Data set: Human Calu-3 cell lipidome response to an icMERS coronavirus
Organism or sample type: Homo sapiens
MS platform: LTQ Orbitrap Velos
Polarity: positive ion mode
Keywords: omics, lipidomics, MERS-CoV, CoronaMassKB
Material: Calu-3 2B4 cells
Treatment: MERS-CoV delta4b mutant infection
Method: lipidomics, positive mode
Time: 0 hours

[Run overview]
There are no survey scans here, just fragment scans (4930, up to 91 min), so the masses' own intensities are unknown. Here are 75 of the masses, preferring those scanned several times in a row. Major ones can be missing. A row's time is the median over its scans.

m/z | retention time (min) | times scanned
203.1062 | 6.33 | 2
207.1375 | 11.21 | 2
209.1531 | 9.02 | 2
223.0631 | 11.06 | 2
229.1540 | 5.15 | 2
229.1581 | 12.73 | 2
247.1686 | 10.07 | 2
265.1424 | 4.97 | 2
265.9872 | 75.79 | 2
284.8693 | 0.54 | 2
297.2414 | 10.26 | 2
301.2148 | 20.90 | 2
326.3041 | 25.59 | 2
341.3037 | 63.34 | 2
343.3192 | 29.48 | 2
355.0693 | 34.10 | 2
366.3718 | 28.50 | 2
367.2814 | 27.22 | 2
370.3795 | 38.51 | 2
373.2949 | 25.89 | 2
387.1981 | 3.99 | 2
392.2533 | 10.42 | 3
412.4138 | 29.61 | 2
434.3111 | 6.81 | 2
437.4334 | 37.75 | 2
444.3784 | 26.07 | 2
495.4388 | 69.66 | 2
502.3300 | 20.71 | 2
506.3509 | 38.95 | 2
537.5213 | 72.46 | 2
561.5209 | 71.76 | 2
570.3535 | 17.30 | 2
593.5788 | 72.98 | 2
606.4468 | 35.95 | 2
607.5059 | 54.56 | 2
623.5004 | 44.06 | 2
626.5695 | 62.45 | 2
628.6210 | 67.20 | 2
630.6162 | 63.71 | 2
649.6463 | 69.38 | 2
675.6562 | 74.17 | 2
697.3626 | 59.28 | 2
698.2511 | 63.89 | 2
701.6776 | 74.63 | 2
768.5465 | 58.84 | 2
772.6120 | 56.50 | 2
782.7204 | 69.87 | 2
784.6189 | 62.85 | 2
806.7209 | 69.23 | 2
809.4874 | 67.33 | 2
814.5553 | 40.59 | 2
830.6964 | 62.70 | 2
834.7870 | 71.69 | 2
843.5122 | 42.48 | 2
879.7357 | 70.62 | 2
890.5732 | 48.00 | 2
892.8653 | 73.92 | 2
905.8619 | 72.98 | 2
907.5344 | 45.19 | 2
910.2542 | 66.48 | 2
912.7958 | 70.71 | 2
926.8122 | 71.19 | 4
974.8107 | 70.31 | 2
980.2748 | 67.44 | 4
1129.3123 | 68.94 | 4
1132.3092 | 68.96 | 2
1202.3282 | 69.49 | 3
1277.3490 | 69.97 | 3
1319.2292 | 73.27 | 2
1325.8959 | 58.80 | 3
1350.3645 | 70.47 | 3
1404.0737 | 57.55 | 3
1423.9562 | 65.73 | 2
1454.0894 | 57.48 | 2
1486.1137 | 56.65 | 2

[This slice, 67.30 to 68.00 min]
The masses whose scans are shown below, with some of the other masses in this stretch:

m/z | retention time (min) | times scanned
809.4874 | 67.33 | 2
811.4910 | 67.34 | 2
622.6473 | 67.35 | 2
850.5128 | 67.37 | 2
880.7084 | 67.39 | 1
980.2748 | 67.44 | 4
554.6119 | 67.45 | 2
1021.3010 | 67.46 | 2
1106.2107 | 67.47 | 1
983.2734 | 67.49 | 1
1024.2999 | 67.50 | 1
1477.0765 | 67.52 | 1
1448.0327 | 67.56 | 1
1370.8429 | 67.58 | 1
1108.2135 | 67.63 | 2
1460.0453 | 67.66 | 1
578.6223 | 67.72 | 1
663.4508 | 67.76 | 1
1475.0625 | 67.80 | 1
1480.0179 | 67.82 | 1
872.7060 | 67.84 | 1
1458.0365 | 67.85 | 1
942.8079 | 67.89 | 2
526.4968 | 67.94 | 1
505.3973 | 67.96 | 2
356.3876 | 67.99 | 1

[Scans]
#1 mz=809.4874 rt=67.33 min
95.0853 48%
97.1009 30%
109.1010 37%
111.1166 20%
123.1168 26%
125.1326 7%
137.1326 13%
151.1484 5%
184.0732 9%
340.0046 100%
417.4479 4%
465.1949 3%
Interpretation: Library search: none. No formula scored well. By mass alone: 137.1326 C10H17+, 125.1326 C9H17+, 123.1168 C9H15+, 111.1166 C8H15+, 109.1010 C8H13+, 97.1009 C7H13+, 95.0853 C7H11+.

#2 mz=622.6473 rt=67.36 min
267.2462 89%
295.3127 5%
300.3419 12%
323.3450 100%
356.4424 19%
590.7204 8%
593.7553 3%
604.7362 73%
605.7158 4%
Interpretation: Tentative composition C41H84NO2+. A better scan would help confirm this. Much of the strong signal is not assigned to this ion.

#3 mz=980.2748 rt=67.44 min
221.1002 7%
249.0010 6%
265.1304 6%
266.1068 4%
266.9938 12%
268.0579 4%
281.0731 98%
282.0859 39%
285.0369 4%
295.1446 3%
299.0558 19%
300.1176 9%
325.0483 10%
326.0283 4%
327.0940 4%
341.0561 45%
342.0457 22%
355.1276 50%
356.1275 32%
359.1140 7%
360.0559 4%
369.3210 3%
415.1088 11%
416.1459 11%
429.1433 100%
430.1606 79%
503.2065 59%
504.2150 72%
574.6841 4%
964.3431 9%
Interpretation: Reads as siloxane background ion. A better scan would help confirm this. Confidence 0.93.

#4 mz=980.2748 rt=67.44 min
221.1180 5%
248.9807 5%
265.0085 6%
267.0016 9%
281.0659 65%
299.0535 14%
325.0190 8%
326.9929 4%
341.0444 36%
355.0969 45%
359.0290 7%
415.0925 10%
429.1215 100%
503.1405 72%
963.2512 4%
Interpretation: Reads as siloxane background ion. A better scan would help confirm this. Confidence 0.93.

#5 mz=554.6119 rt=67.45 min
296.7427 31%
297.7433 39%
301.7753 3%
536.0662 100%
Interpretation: Reads as inorganic or metal-containing ion. Confidence 0.65.

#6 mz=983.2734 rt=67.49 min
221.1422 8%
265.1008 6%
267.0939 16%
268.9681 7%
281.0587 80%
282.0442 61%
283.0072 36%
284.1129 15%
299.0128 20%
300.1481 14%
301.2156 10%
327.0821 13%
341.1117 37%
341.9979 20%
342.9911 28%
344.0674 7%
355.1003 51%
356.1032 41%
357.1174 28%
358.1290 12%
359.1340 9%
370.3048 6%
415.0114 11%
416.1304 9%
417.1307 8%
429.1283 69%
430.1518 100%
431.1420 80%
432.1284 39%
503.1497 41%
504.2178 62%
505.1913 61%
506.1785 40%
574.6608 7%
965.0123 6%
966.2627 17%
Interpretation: Reads as siloxane background ion. A better scan would help confirm this. Confidence 0.93.

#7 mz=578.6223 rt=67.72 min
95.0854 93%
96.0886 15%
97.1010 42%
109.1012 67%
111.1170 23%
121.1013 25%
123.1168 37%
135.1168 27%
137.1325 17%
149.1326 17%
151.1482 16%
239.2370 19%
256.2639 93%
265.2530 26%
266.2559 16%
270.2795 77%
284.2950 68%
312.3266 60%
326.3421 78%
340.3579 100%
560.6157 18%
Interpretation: C39H80NO+; most likely C39H79NO as [M+H]+. No structure assigned. Confidence 0.96. Class: Fatty Acyls.
Fragment ions: 340.3579 = C22H46NO+; 326.3421 = C21H44NO+; 312.3266 = C20H42NO+; 284.2950 = C18H38NO+; 270.2795 = C17H36NO+; 265.2530 = C18H33O+; 256.2639 = C16H34NO+; 239.2370 = C16H31O+; 151.1482 = C11H19+; 149.1326 = C11H17+; 137.1325 = C10H17+; 135.1168 = C10H15+; 123.1168 = C9H15+; 121.1013 = C9H13+; 111.1170 = C8H15+; 109.1012 = C8H13+; 97.1010 = C7H13+; 95.0854 = C7H11+
Chance of each structure for C39H79NO [M+H]+: N-octadecylhenicosanamide, CCCCCCCCCCCCCCCCCCCCC(=O)NCCCCCCCCCCCCCCCCCC (15%); nonatriacontanamide, CCCCCCCCCCCCCCCCCCCCCCCCCCCCCCCCCCCCCCC(N)=O (9%); other (76%)

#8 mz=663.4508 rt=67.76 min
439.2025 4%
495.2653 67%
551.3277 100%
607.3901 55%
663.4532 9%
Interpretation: Likely Tris(2,4-di-tert-butylphenyl)phosphate, CC(C)(C)c1ccc(OP(=O)(Oc2ccc(C(C)(C)C)cc2C(C)(C)C)Oc2ccc(C(C)(C)C)cc2C(C)(C)C)c(C(C)(C)C)c1 or a close isomer (C42H63O4P, [M+H]+). Confidence 0.75. Class: Organic phosphoric acids and derivatives.
Fragment ions: 663.4532 = C42H64O4P+ (precursor); 607.3901 = C38H56O4P+ (loss of C4H8); 551.3277 = C34H48O4P+; 495.2653 = C30H40O4P+; 439.2025 = C26H32O4P+
Chance of each structure for C42H63O4P [M+H]+: Tris(2,4-di-tert-butylphenyl)phosphate, CC(C)(C)c1ccc(OP(=O)(Oc2ccc(C(C)(C)C)cc2C(C)(C)C)Oc2ccc(C(C)(C)C)cc2C(C)(C)C)c(C(C)(C)C)c1 (40%); tris(3,5-ditert-butylphenyl) phosphate, CC(C)(C)c1cc(OP(=O)(Oc2cc(C(C)(C)C)cc(C(C)(C)C)c2)Oc2cc(C(C)(C)C)cc(C(C)(C)C)c2)cc(C(C)(C)C)c1 (4%); other (56%)

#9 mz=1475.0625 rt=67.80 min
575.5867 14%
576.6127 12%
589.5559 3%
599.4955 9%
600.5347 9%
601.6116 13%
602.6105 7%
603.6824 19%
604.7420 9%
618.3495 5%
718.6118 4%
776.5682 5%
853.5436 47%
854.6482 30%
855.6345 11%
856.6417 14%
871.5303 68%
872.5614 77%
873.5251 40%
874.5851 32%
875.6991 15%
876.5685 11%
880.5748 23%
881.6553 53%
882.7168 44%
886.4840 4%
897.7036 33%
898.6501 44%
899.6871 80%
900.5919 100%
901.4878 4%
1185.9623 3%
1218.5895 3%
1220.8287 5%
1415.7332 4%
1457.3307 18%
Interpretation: Tentative composition C81H154NO17P2+. Much of the strong signal is not assigned to this ion.

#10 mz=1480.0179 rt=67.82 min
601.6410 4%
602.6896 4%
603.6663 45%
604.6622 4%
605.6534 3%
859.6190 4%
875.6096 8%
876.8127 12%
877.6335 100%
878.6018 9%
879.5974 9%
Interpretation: Tentative composition C81H150NaO17P2+. A better scan would help confirm this. Much of the strong signal is not assigned to this ion.

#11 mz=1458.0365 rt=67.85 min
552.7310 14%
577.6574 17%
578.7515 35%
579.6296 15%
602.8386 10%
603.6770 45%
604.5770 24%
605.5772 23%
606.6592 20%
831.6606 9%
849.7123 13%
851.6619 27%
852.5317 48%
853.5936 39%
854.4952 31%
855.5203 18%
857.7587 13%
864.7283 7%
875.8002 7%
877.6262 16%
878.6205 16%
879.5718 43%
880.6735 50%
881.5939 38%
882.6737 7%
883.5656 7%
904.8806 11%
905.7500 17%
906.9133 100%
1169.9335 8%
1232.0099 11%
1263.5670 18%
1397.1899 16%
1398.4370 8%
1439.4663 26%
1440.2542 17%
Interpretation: Tentative composition C81H151O17P2+. Another ion of the same compound would help confirm this. Much of the strong signal is not assigned to this ion.

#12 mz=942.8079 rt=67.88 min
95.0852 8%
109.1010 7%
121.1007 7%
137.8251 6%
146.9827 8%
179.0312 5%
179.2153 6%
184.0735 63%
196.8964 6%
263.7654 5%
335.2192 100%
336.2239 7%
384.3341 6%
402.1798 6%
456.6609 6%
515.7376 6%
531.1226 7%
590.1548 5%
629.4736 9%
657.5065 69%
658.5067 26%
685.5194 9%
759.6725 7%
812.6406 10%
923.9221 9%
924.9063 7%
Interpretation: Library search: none. No formula scored well. By mass alone: 121.1007 C9H13+, 109.1010 C8H13+, 95.0852 C7H11+.

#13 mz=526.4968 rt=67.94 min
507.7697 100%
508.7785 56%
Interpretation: Reads as inorganic or metal-containing ion. Confidence 0.80.

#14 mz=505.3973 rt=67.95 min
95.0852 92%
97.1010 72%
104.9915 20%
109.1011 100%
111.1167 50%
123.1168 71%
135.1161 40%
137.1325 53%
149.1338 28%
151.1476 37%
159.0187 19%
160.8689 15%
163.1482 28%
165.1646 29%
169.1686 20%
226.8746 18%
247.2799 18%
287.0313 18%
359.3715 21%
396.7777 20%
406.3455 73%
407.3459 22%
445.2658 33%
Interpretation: Tentative composition C30H53N2O4+. A better scan would help confirm this. Confidence 0.81.
Fragment ions: 406.3455 = C29H44N+; 165.1646 = C12H21+; 163.1482 = C12H19+; 151.1476 = C11H19+; 137.1325 = C10H17+; 135.1161 = C10H15+; 123.1168 = C9H15+; 111.1167 = C8H15+; 109.1011 = C8H13+; 97.1010 = C7H13+; 95.0852 = C7H11+

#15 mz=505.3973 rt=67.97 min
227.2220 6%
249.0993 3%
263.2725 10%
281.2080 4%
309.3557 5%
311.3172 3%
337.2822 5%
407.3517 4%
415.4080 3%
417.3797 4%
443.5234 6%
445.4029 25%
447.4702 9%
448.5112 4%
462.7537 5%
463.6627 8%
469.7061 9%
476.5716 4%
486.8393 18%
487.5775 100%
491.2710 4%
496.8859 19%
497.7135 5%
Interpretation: Tentative composition C30H53N2O4+. A better scan would help confirm this. Much of the strong signal is not assigned to this ion.

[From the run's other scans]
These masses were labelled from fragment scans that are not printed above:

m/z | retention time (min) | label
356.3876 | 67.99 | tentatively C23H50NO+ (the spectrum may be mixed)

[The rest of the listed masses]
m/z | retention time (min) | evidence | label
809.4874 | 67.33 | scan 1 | unassigned
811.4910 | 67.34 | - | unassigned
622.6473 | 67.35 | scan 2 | tentatively C41H84NO2+ (the spectrum may be mixed)
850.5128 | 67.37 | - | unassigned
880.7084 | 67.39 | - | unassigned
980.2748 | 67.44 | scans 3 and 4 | probably a siloxane background ion
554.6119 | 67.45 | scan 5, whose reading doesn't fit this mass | unassigned
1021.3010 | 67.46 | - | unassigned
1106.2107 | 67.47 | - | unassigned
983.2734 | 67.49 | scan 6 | probably a siloxane background ion
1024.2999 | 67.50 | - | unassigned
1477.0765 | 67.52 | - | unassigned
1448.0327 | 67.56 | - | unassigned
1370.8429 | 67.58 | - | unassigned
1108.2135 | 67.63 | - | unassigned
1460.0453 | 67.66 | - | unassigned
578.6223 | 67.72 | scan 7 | probably C39H79NO [M+H]+
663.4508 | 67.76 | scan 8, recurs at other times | likely Tris(2,4-di-tert-butylphenyl)phosphate or an isomer, C42H63O4P [M+H]+, usually a lab contaminant (perhaps background, or a peak's tail)
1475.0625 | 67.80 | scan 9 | tentatively C81H154NO17P2+ (the spectrum may be mixed)
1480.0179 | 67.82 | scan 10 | tentatively C81H150NaO17P2+ (the spectrum may be mixed)
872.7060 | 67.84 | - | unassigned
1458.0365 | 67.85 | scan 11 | tentatively C81H151O17P2+ (the spectrum may be mixed)
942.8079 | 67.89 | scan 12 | unassigned
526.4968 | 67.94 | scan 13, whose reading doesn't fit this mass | unassigned
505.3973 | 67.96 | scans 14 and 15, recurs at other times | tentatively C30H53N2O4+ (perhaps background, or a peak's tail)